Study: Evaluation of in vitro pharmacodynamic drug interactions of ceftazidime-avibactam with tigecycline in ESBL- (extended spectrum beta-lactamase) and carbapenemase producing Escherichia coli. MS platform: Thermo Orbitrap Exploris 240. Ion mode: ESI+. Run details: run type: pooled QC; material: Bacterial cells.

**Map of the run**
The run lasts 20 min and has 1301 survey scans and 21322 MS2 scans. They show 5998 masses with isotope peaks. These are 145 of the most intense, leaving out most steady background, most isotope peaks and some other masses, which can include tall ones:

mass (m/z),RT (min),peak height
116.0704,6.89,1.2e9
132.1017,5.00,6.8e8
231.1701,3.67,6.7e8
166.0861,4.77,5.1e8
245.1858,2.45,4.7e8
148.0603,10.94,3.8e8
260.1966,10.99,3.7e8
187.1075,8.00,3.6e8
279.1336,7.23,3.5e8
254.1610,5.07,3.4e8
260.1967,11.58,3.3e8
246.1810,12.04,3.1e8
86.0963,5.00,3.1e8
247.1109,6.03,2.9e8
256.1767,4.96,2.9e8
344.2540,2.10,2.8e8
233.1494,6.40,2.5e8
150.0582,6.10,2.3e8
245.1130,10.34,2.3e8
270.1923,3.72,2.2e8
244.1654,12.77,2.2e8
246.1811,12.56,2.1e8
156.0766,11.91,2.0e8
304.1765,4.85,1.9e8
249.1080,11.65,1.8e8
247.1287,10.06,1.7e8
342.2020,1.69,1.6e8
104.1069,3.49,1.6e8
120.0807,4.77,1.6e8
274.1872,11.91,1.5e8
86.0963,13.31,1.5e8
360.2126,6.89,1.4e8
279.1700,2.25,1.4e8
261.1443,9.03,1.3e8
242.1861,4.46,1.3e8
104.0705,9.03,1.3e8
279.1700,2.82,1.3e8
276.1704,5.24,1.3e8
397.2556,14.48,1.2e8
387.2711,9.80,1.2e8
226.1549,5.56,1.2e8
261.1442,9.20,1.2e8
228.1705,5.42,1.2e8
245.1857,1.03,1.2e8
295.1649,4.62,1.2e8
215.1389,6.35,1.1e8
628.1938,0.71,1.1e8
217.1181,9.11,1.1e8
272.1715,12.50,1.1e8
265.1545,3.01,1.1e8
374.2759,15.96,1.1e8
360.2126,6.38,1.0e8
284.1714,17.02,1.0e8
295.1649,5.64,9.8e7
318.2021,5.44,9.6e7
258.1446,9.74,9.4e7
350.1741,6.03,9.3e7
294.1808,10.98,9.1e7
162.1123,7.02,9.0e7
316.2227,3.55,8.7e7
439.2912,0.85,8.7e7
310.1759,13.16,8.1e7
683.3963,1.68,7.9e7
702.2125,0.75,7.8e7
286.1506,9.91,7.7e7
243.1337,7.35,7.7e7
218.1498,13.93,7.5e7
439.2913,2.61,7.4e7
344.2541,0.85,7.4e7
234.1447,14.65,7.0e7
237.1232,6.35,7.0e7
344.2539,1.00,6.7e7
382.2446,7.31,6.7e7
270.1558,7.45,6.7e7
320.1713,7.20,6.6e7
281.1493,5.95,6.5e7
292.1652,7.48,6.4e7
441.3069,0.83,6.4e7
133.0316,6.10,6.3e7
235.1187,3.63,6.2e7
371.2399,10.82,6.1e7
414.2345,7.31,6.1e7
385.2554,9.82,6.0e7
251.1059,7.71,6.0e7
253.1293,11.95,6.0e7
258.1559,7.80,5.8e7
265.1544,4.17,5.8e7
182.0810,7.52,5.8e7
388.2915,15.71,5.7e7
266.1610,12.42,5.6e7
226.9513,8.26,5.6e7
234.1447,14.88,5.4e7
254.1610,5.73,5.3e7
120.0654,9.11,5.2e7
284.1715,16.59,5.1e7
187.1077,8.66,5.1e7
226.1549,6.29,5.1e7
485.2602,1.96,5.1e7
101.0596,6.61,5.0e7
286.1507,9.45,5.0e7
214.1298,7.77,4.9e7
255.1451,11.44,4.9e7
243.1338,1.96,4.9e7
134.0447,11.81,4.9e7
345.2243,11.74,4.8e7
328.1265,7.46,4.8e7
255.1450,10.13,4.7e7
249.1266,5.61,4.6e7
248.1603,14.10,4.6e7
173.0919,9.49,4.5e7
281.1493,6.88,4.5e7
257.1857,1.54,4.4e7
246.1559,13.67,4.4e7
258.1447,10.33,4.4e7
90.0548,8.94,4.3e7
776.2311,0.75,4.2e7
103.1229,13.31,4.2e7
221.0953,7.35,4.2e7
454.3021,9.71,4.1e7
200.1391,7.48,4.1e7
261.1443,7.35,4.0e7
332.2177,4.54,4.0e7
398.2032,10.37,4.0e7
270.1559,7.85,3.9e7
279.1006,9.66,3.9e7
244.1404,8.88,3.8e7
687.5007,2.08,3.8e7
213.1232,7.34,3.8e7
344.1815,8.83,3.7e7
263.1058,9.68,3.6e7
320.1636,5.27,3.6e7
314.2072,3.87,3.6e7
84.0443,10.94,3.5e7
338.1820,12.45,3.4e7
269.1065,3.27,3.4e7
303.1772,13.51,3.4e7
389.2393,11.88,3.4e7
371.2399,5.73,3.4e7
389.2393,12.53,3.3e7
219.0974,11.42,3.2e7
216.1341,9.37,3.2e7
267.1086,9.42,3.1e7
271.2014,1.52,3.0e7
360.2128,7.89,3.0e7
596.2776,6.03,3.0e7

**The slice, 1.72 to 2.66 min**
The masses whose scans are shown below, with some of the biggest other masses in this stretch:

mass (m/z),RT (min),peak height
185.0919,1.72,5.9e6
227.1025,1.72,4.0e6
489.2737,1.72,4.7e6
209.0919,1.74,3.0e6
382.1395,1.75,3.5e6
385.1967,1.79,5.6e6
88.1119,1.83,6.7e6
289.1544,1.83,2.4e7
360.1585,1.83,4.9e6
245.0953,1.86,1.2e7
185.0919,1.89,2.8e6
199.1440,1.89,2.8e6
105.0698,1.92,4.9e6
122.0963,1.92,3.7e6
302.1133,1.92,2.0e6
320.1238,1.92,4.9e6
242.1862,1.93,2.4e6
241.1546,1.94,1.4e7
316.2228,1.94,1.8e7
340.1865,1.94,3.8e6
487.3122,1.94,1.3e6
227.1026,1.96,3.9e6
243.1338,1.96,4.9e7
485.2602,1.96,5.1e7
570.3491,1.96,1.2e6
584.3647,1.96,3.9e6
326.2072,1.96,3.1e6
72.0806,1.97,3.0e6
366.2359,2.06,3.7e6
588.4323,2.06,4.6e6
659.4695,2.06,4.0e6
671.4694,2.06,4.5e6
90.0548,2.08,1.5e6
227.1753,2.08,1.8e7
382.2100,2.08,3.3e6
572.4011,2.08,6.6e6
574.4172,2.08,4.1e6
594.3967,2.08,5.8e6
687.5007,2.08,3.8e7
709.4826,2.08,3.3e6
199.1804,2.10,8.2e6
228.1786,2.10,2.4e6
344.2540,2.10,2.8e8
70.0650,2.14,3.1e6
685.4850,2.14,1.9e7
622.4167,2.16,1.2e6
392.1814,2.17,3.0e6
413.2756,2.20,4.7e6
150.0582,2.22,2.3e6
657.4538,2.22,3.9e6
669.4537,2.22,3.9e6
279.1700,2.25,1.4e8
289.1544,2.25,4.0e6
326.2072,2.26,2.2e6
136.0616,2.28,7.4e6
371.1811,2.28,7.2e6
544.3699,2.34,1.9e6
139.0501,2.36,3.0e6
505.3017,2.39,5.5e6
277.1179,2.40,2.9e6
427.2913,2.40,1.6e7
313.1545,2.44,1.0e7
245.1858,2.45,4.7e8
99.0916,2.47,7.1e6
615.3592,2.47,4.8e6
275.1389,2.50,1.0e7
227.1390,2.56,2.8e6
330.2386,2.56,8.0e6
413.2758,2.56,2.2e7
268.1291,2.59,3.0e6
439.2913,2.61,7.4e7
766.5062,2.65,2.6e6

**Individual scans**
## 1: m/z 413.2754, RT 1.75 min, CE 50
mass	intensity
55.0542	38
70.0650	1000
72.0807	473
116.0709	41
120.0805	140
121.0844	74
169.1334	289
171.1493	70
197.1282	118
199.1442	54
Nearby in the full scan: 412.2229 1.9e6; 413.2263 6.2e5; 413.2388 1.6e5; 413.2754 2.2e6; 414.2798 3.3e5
Likely formula C20H36N4O5 ([M+H]+, ion C20H37N4O5+). Likely class: Polypeptides.
Possible structures for C20H36N4O5 [M+H]+ (probability):
- CC(C)C(NC(=O)C(NC(=O)C(NC(=O)C1CCCN1)C(C)C)C(C)C)C(=O)O (in silico): 20%
- not listed: 80%
Peaks:
- m/z 70.0650 C4H8N+
- m/z 72.0807 C4H10N+
- m/z 116.0709 C5H10NO2+
- m/z 120.0805 C8H10N+
- m/z 169.1334 C9H17N2O+
- m/z 171.1493 C9H19N2O+
- m/z 197.1282 C10H17N2O2+
- m/z 199.1442 C10H19N2O2+

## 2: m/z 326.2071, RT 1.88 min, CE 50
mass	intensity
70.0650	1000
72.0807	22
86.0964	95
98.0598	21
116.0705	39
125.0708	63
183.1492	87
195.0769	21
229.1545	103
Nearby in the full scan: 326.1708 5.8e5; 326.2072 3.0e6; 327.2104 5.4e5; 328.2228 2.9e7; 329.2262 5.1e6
Likely formula C16H27N3O4 ([M+H]+, ion C16H28N3O4+).
Possible structures for C16H27N3O4 [M+H]+ (probability):
- Pro-Ile-Pro, CCC(C)C(NC(=O)C1CCCN1)C(=O)N1CCCC1C(=O)O: 16%
- Ile-Pro-Pro, CCC(C)C(N)C(=O)N1CCCC1C(=O)N1CCCC1C(=O)O: 8%
- Pro-Leu-Pro, CC(C)CC(NC(=O)C1CCCN1)C(=O)N1CCCC1C(=O)O: 7%
- not listed: 69%
Peaks:
- m/z 70.0650 C4H8N+
- m/z 86.0964 C5H12N+
- m/z 125.0708 C6H9N2O+
- m/z 183.1492 C10H19N2O+ (C6H9NO3 lost)
- m/z 229.1545 C11H21N2O3+ (C5H7NO lost)

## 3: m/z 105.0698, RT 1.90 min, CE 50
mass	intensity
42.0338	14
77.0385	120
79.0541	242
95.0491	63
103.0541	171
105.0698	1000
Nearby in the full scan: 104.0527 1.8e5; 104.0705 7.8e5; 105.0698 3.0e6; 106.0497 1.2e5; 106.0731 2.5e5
Ion formula C8H9+; adduct and structure open. Possibly formed in the source.
Peaks:
- m/z 77.0385 C6H5+ (C2H4 lost)
- m/z 79.0541 C6H7+ (C2H2 lost)
- m/z 105.0698 precursor

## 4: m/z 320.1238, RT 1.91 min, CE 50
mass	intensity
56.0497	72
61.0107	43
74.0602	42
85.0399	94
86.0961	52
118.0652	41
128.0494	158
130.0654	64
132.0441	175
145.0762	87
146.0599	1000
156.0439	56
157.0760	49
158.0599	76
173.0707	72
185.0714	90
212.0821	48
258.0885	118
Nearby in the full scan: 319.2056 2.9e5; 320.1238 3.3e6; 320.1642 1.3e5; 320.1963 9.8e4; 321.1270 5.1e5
Likely formula C15H17N3O5 ([M+H]+, ion C15H18N3O5+).
Peaks:
- m/z 56.0497 C3H6N+
- m/z 74.0602 C3H8NO+
- m/z 85.0399 C3H5N2O+
- m/z 86.0961 C5H12N+
- m/z 118.0652 C8H8N+
- m/z 128.0494 C9H6N+ (C6H12N2O5 lost)
- m/z 130.0654 C9H8N+ (C6H10N2O5 lost)
- m/z 132.0441 C8H6NO+ (C7H12N2O4 lost)
- m/z 145.0762 C9H9N2+ (C6H9NO5 lost)
- m/z 146.0599 C9H8NO+ (C6H10N2O4 lost)
- m/z 156.0439 C10H6NO+ (C5H12N2O4 lost)
- m/z 157.0760 C10H9N2+ (C5H9NO5 lost)
- m/z 158.0599 C10H8NO+ (C5H10N2O4 lost)
- m/z 173.0707 C10H9N2O+ (C5H9NO4 lost)
- m/z 185.0714 C11H9N2O+ (C4H9NO4 lost)
- m/z 212.0821 C12H10N3O+ (C3H8O4 lost)

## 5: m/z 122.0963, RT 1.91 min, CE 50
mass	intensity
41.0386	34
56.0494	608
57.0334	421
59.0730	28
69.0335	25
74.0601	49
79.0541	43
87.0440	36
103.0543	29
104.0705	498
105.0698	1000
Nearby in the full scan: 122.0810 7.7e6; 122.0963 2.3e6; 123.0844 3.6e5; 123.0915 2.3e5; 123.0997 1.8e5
Ion formula C8H12N+; adduct and structure open.
Possible structures for C8H11N [M+H]+ (probability):
- Phenethylamine, NCCc1ccccc1: 26%
- not listed: 74%
Peaks:
- m/z 56.0494 C3H6N+ (C5H6 lost)
- m/z 79.0541 C6H7+ (C2H5N lost)
- m/z 105.0698 C8H9+ (NH3 lost)

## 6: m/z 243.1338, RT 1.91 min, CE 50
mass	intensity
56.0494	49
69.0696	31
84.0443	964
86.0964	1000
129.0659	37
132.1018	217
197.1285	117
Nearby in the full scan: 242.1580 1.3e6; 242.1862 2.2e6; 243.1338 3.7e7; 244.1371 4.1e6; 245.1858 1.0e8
Ion formula C11H19N2O4+; adduct and structure open. Likely class: Carboxylic acids and derivatives.
Peaks:
- m/z 56.0494 C3H6N+ (C8H13NO4 lost)
- m/z 84.0443 C4H6NO+ (C7H13NO3 lost)
- m/z 86.0964 C5H12N+ (C6H7NO4 lost)
- m/z 132.1018 C6H14NO2+ (C5H5NO2 lost)
- m/z 197.1285 C10H17N2O2+ (CH2O2 lost)

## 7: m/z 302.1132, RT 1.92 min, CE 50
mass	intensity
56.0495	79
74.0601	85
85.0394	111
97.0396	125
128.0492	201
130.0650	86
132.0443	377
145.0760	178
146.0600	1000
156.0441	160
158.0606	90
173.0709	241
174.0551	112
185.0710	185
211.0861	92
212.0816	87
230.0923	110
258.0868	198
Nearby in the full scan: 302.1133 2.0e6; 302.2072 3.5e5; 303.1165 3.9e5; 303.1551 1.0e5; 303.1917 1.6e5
Appears at about the same time as scan 4, and the two masses fit one molecule, C15H17N3O5, as [M+H]+ there and [M+H-H2O]+ here. That would make the ion C15H16N3O4+.
Peaks:
- m/z 56.0495 C3H6N+
- m/z 74.0601 C3H8NO+
- m/z 85.0394 C3H5N2O+
- m/z 97.0396 C4H5N2O+
- m/z 128.0492 C9H6N+ (C6H10N2O4 lost)
- m/z 130.0650 C9H8N+ (C6H8N2O4 lost)
- m/z 132.0443 C8H6NO+ (C7H10N2O3 lost)
- m/z 145.0760 C9H9N2+ (C6H7NO4 lost)
- m/z 146.0600 C9H8NO+ (C6H8N2O3 lost)
- m/z 156.0441 C10H6NO+ (C5H10N2O3 lost)
- m/z 158.0606 C10H8NO+ (C5H8N2O3 lost)
- m/z 173.0709 C10H9N2O+ (C5H7NO3 lost)
- m/z 174.0551 C10H8NO2+ (C5H8N2O2 lost)
- m/z 185.0710 C11H9N2O+ (C4H7NO3 lost)
- m/z 211.0861 C13H11N2O+ (C2H5NO3 lost)
- m/z 212.0816 C12H10N3O+ (C3H6O3 lost)
- m/z 230.0923 C12H12N3O2+ (C3H4O2 lost)
- m/z 258.0868 C13H12N3O3+ (C2H4O lost)

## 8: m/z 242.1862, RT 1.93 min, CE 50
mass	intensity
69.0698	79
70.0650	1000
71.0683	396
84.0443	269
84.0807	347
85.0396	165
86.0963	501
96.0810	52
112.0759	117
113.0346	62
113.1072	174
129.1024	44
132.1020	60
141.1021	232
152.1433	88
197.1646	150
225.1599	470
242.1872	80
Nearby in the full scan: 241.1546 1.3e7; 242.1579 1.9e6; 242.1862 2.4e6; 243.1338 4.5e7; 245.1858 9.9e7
Ion formula C12H24N3O2+; adduct and structure open.
Possible structures for C12H23N3O2 [M+H]+ (probability):
- 3-(4-aminobutyl)-6-(2-methylpropyl)piperazine-2,5-dione, CC(C)CC1NC(=O)C(CCCCN)NC1=O: 34%
- 3-(4-aminobutyl)-6-[(2S)-butan-2-yl]piperazine-2,5-dione, CCC(C)C1NC(=O)C(CCCCN)NC1=O (in silico): 12%
- not listed: 54%
Peaks:
- m/z 69.0698 C5H9+ (C7H15N3O2 lost)
- m/z 70.0650 C4H8N+ (C8H16N2O2 lost)
- m/z 84.0443 C4H6NO+ (C8H18N2O lost)
- m/z 84.0807 C5H10N+ (C7H14N2O2 lost)
- m/z 85.0396 C3H5N2O+ (C9H19NO lost)
- m/z 86.0963 C5H12N+ (C7H12N2O2 lost)
- m/z 96.0810 C6H10N+ (C6H14N2O2 lost)
- m/z 112.0759 C6H10NO+ (C6H14N2O lost)
- m/z 113.0346 C4H5N2O2+ (C8H19N lost)
- m/z 113.1072 C6H13N2+ (C6H11NO2 lost)
- m/z 129.1024 C6H13N2O+ (C6H11NO lost)
- m/z 132.1020 C6H14NO2+ (C6H10N2 lost)
- m/z 141.1021 C7H13N2O+ (C5H11NO lost)
- m/z 152.1433 C10H18N+ (C2H6N2O2 lost)
- m/z 197.1646 C11H21N2O+ (CH3NO lost)
- m/z 225.1599 C12H21N2O2+ (NH3 lost)
- m/z 242.1872 precursor

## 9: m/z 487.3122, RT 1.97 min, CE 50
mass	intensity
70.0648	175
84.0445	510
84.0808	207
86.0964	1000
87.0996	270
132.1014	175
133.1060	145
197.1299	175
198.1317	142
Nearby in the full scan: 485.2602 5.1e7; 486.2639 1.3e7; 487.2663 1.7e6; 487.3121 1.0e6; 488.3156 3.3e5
Best ion formula, uncertain: C23H43N4O7+. The spectrum may be mixed.
Peaks:
- m/z 70.0648 C4H8N+
- m/z 84.0445 C4H6NO+
- m/z 84.0808 C5H10N+
- m/z 86.0964 C5H12N+
- m/z 132.1014 C6H14NO2+

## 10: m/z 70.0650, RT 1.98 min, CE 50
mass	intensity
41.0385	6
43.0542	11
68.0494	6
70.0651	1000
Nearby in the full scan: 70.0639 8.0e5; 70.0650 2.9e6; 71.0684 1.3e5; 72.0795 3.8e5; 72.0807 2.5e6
Ion formula C4H8N+; adduct and structure open. Possibly formed in the source.
Peaks:
- m/z 41.0385 C3H5+ (CH3N lost)
- m/z 43.0542 C3H7+ (HCN lost)
- m/z 70.0651 precursor

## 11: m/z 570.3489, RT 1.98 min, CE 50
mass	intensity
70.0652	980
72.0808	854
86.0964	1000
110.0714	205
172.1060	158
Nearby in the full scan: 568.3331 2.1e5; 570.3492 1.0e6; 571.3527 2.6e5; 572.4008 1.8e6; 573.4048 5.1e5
Best ion formula, uncertain: C27H48N5O8+.
Peaks:
- m/z 70.0652 C4H8N+
- m/z 72.0808 C4H10N+
- m/z 86.0964 C5H12N+
- m/z 110.0714 C5H8N3+

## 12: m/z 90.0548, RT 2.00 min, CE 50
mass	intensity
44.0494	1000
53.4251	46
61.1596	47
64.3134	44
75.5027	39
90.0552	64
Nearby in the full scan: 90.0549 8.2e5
Likely formula C3H7NO2 ([M+H]+, ion C3H8NO2+). A better scan would help confirm this.
Possible structures for C3H7NO2 [M+H]+ (probability):
- Alanine, CC(N)C(=O)O: 31%
- Sarcosine, CNCC(=O)O: 4%
- beta-Alanine, NCCC(=O)O: 3%
- not listed: 62%
Peaks:
- m/z 44.0494 C2H6N+ (CH2O2 lost)
- m/z 90.0552 precursor

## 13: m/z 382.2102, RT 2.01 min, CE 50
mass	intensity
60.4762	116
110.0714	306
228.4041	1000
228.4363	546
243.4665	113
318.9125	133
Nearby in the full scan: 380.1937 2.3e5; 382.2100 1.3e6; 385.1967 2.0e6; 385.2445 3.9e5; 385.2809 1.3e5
Ion formula C17H33KN3O4+; adduct and structure open. Another ion of the same compound would help confirm this. Much of the strong signal is not assigned to this ion.

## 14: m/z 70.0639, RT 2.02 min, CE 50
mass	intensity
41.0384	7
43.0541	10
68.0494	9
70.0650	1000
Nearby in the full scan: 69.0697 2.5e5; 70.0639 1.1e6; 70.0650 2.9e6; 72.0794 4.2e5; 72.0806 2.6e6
Best ion formula, uncertain: C4H8N+.
Peaks:
- m/z 41.0384 C3H5+ (CH3N lost)
- m/z 43.0541 C3H7+ (HCN lost)
- m/z 70.0650 precursor

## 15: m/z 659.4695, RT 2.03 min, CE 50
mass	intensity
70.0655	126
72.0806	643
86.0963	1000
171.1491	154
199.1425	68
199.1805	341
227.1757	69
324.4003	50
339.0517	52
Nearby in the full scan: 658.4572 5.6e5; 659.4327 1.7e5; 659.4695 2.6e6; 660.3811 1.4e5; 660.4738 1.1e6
Best ion formula, uncertain: C32H63N6O8+.
Possible structures for C16H31N3O4 [2M+H]+ (probability):
- Val-Leu-Val, CC(C)CC(NC(=O)C(N)C(C)C)C(=O)NC(C(=O)O)C(C)C: 18%
- Val-Val-Ile, CCC(C)C(NC(=O)C(NC(=O)C(N)C(C)C)C(C)C)C(=O)O: 8%
- Val-Ile-Val, CCC(C)C(NC(=O)C(N)C(C)C)C(=O)NC(C(=O)O)C(C)C: 5%
- Val-Val-Leu, CC(C)CC(NC(=O)C(NC(=O)C(N)C(C)C)C(C)C)C(=O)O: 4%
- not listed: 65%
Peaks:
- m/z 70.0655 C4H8N+
- m/z 72.0806 C4H10N+
- m/z 86.0963 C5H12N+
- m/z 171.1491 C9H19N2O+
- m/z 199.1805 C11H23N2O+
- m/z 227.1757 C12H23N2O2+

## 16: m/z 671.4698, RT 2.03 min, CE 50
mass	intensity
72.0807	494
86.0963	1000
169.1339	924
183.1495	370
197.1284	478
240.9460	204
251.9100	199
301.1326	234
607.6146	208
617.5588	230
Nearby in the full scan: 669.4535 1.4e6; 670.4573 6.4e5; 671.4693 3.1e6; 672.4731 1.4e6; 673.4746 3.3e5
By mass alone: 169.1339 C9H17N2O+, 86.0963 C5H12N+, 72.0807 C4H10N+. Commonly read as 86.0963 (leucine or isoleucine immonium), though other structures fit. Ranked ion formulas (unconfirmed): C33H63N6O8+, score 0.21.

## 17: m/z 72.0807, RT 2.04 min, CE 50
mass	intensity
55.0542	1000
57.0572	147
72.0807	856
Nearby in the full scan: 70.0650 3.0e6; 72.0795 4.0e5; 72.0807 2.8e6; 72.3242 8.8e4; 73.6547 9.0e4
Ion formula C4H10N+; adduct and structure open.
Peaks:
- m/z 55.0542 C4H7+ (NH3 lost)
- m/z 72.0807 precursor

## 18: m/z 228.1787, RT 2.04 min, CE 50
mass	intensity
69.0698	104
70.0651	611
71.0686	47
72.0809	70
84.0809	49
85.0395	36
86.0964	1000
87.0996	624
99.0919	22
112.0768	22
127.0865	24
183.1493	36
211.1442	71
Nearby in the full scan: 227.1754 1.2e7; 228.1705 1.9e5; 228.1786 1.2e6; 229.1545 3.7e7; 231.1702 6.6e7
Ion formula C12H23N2O2+; adduct and structure open. Likely class: Carboxylic acids and derivatives. The selected precursor is its M+1 isotope peak.

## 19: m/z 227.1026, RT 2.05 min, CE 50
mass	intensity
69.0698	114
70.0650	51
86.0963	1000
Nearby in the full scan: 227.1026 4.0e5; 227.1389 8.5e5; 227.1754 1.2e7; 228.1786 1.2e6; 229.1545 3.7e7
Likely formula C10H14N2O4 ([M+H]+, ion C10H15N2O4+). The spectrum may be mixed.
Possible structures for C10H14N2O4 [M+H]+ (probability):
- Cyclo(Pro-Glu), O=C(O)CCC1NC(=O)C2CCCN2C1=O: 24%
- Pelopurin B, O=C1N2CCCC2(O)C(=O)N2CCCC12O: 3%
- not listed: 73%
Peaks:
- m/z 69.0698 C5H9+ (C5H6N2O4 lost)
- m/z 70.0650 C4H8N+ (C6H7NO4 lost)
- m/z 86.0963 C5H12N+ (C5H3NO4 lost)

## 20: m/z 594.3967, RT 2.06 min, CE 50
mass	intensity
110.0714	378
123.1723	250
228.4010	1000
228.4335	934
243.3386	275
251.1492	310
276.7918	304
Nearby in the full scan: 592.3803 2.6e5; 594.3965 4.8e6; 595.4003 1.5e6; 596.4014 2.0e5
Best ion formula, uncertain: C29H52N7O6+. A better scan would help confirm this. Much of the strong signal is not assigned to this ion.

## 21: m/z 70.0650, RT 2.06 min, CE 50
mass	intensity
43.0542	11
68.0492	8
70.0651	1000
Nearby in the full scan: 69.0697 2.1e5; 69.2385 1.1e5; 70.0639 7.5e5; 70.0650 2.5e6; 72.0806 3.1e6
Ion formula C4H8N+; adduct and structure open.
Peaks:
- m/z 43.0542 C3H7+ (HCN lost)
- m/z 70.0651 precursor

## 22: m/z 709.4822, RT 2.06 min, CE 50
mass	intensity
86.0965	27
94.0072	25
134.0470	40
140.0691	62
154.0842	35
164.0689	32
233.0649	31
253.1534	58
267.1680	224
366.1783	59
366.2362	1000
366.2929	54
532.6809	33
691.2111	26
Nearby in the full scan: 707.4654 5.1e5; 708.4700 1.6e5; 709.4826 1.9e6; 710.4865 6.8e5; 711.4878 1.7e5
Elutes with scan 13, and the two masses fit one molecule, C17H33N3O4, as [M+K]+ there and [2M+Na]+ here. The ion is then C34H66N6NaO8+.
Peaks:
- m/z 267.1680 C12H24N2NaO3+
- m/z 366.2362 C17H33N3NaO4+

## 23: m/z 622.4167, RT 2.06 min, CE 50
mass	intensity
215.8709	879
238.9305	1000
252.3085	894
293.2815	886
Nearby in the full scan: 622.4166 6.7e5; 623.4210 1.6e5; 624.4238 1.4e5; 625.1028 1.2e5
Best ion formula, uncertain: C32H56N5O7+. A better scan would help confirm this. Much of the strong signal is not assigned to this ion.

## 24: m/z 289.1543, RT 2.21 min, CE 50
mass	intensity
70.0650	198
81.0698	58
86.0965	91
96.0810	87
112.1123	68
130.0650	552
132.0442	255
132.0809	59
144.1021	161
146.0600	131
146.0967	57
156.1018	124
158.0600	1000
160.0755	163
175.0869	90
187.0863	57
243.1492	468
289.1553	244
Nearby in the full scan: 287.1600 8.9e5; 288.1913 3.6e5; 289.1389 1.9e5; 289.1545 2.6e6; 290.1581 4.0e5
Likely formula C16H20N2O3 ([M+H]+, ion C16H21N2O3+). Likely class: Carboxylic acids and derivatives.
Possible structures for C16H20N2O3 [M+H]+ (probability):
- CC(C)CC1NC(C(=O)O)CC12C(=O)Nc1ccccc12 (in silico): 11%
- not listed: 89%
Peaks:
- m/z 70.0650 C4H8N+
- m/z 81.0698 C6H9+
- m/z 86.0965 C5H12N+
- m/z 96.0810 C6H10N+ (C10H11NO3 lost)
- m/z 112.1123 C7H14N+ (C9H7NO3 lost)
- m/z 130.0650 C9H8N+ (C7H13NO3 lost)
- m/z 132.0442 C8H6NO+ (C8H15NO2 lost)
- m/z 132.0809 C9H10N+ (C7H11NO3 lost)
- m/z 144.1021 C7H14NO2+ (C9H7NO lost)
- m/z 146.0600 C9H8NO+ (C7H13NO2 lost)
- m/z 146.0967 C10H12N+ (C6H9NO3 lost)
- m/z 156.1018 C8H14NO2+ (C8H7NO lost)
- m/z 158.0600 C10H8NO+ (C6H13NO2 lost)
- m/z 160.0755 C10H10NO+ (C6H11NO2 lost)
- m/z 175.0869 C10H11N2O+ (C6H10O2 lost)
- m/z 187.0863 C11H11N2O+ (C5H10O2 lost)
- m/z 243.1492 C15H19N2O+ (CH2O2 lost)
- m/z 289.1553 precursor

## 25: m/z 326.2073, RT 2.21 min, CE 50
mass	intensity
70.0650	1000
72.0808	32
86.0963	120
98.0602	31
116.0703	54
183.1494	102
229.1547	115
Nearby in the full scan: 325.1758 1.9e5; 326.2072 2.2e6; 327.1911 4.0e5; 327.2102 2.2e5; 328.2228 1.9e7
Likely formula C16H27N3O4 ([M+H]+, ion C16H28N3O4+).
Possible structures for C16H27N3O4 [M+H]+ (probability):
- Pro-Ile-Pro, CCC(C)C(NC(=O)C1CCCN1)C(=O)N1CCCC1C(=O)O: 16%
- Ile-Pro-Pro, CCC(C)C(N)C(=O)N1CCCC1C(=O)N1CCCC1C(=O)O: 8%
- Pro-Leu-Pro, CC(C)CC(NC(=O)C1CCCN1)C(=O)N1CCCC1C(=O)O: 7%
- not listed: 69%
Peaks:
- m/z 70.0650 C4H8N+
- m/z 86.0963 C5H12N+
- m/z 116.0703 C5H10NO2+
- m/z 183.1494 C10H19N2O+ (C6H9NO3 lost)
- m/z 229.1547 C11H21N2O3+ (C5H7NO lost)

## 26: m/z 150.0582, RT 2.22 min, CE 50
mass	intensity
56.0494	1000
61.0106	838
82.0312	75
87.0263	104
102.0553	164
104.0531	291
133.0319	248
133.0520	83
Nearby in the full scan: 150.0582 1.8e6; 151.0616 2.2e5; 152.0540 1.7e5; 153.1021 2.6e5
Level 2: Methionine | C5H11NO2S | [M+H]+ | OC(=O)C(N)CCSC. Class: Organic acids and derivatives / Carboxylic acids and derivatives.
Peaks:
- m/z 56.0494 C3H6N+ (C2H6O2S lost)
- m/z 61.0106 C2H5S+ (C3H7NO2 lost)
- m/z 102.0553 C4H8NO2+ (CH4S lost)
- m/z 104.0531 C4H10NS+ (CH2O2 lost)
- m/z 133.0319 C5H9O2S+ (NH3 lost)

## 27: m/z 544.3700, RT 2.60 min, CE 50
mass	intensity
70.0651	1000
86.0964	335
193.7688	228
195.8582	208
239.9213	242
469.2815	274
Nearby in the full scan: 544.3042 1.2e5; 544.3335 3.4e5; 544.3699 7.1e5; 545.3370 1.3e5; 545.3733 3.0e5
By mass alone: 86.0964 C5H12N+, 70.0651 C4H8N+. Commonly read as 86.0964 (leucine or isoleucine immonium), 70.0651 (proline immonium), though other structures fit.

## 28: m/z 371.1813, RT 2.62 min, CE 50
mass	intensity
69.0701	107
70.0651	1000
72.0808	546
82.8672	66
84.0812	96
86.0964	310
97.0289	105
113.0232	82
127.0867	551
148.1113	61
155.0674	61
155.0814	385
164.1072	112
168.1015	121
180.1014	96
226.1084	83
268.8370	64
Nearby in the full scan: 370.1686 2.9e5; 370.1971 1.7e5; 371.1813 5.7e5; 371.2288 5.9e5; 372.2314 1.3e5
Best ion formula, uncertain: C17H27N2O7+. The spectrum may be mixed.
Peaks:
- m/z 69.0701 C5H9+
- m/z 70.0651 C4H8N+
- m/z 72.0808 C4H10N+
- m/z 84.0812 C5H10N+
- m/z 86.0964 C5H12N+
- m/z 97.0289 C5H5O2+
- m/z 113.0232 C5H5O3+
- m/z 127.0867 C6H11N2O+
- m/z 148.1113 C10H14N+
- m/z 155.0814 C7H11N2O2+
- m/z 164.1072 C10H14NO+
- m/z 168.1015 C9H14NO2+
- m/z 180.1014 C10H14NO2+ (C7H13NO5 lost)

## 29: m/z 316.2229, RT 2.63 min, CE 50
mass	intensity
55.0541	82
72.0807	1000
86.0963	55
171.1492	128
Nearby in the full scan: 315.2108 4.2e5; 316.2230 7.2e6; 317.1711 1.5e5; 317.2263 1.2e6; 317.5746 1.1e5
[M+H]+ of C15H29N3O4; probably CC(C)C(N)C(=O)NC(C(=O)NC(C(=O)O)C(C)C)C(C)C or a near isomer. Likely class: Polypeptides.
Peaks:
- m/z 55.0541 C4H7+
- m/z 72.0807 C4H10N+
- m/z 86.0963 C5H12N+
- m/z 171.1492 C9H19N2O+ (C6H11NO3 lost)

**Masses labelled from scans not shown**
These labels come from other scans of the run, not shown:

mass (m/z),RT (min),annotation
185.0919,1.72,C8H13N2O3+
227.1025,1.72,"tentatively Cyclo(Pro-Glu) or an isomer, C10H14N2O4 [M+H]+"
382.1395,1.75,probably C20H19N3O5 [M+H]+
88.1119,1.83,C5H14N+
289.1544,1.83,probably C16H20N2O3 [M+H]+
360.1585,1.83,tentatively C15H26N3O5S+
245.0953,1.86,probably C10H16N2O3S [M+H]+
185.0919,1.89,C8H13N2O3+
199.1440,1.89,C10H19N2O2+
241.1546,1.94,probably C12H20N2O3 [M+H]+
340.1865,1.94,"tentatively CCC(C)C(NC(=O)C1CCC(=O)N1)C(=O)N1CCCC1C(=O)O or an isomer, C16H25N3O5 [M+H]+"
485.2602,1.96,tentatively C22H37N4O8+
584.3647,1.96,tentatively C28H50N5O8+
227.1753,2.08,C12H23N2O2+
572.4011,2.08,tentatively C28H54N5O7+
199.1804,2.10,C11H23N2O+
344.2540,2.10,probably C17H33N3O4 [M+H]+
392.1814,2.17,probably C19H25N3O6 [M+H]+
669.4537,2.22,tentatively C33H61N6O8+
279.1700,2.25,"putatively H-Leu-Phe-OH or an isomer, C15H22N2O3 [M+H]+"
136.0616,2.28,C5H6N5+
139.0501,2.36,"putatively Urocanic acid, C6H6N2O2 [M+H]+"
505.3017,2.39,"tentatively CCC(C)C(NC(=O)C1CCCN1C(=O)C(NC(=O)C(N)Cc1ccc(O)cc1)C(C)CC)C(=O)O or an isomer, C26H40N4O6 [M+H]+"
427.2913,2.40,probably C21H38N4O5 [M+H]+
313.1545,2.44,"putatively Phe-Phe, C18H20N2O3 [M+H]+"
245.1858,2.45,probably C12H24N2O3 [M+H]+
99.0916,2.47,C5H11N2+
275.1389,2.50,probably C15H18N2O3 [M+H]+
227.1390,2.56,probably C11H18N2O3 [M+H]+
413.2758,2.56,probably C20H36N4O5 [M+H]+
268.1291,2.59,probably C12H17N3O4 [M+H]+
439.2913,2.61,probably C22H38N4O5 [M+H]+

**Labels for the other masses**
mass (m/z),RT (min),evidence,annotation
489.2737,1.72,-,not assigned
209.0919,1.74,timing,probably [M+H-H2O]+ of the molecule that gives 227.1025 (tentatively Cyclo(Pro-Glu) or an isomer)
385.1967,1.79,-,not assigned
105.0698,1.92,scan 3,C8H9+
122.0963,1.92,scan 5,C8H12N+
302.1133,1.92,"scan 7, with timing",probably [M+H-H2O]+ of the molecule that gives 320.1238 (C15H17N3O5)
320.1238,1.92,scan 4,probably C15H17N3O5 [M+H]+
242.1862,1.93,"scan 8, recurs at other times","C12H24N3O2+ (perhaps background, or a peak's tail)"
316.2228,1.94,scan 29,"likely CC(C)C(N)C(=O)NC(C(=O)NC(C(=O)O)C(C)C)C(C)C or an isomer, C15H29N3O4 [M+H]+"
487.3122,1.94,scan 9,tentatively C23H43N4O7+ (the spectrum may be mixed)
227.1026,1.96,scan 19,probably C10H14N2O4 [M+H]+ (the spectrum may be mixed)
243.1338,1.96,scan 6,C11H19N2O4+
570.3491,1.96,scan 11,tentatively C27H48N5O8+
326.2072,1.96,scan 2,probably C16H27N3O4 [M+H]+
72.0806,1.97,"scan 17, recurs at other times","C4H10N+ (perhaps background, or a peak's tail)"
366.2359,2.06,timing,probably [M+Na]+ of the molecule that gives 344.2540 (C17H33N3O4)
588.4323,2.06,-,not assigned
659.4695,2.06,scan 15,tentatively C32H63N6O8+
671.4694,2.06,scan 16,not assigned
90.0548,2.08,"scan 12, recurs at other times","probably C3H7NO2 [M+H]+ (perhaps background, or a peak's tail)"
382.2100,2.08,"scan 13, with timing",probably [M+K]+ of the molecule that gives 344.2540 (C17H33N3O4)
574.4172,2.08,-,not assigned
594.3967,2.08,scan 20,tentatively C29H52N7O6+ (the spectrum may be mixed)
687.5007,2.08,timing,probably [2M+H]+ of the molecule that gives 344.2540 (C17H33N3O4)
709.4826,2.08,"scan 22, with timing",probably [2M+Na]+ of the molecule that gives 344.2540 (C17H33N3O4)
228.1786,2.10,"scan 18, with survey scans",probably an isotope peak of 227.1753
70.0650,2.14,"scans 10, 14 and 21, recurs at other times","C4H8N+ (perhaps background, or a peak's tail)"
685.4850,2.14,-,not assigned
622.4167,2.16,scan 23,tentatively C32H56N5O7+ (the spectrum may be mixed)
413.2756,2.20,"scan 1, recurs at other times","probably C20H36N4O5 [M+H]+ (perhaps background, or a peak's tail)"
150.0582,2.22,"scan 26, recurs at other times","putatively Methionine, C5H11NO2S [M+H]+ (perhaps background, or a peak's tail)"
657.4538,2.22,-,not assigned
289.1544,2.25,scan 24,probably C16H20N2O3 [M+H]+
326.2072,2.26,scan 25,probably C16H27N3O4 [M+H]+
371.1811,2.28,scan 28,tentatively C17H27N2O7+ (the spectrum may be mixed)
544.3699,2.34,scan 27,not assigned
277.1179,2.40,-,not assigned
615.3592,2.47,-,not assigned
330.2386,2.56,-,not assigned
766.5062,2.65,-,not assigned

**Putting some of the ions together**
- At 1.72 min, 2 masses probably come from one molecule, tentatively Cyclo(Pro-Glu) or an isomer (C10H14N2O4): 227.1025 [M+H]+ and 209.0919 [M+H-H2O]+.
- At 1.92 min, 2 masses probably come from one molecule, C15H17N3O5: 320.1238 [M+H]+ and 302.1133 [M+H-H2O]+.
- At 2.10 min, 5 masses probably come from one molecule, C17H33N3O4: 344.2540 [M+H]+, 366.2359 [M+Na]+, 382.2100 [M+K]+, 687.5007 [2M+H]+ and 709.4826 [2M+Na]+.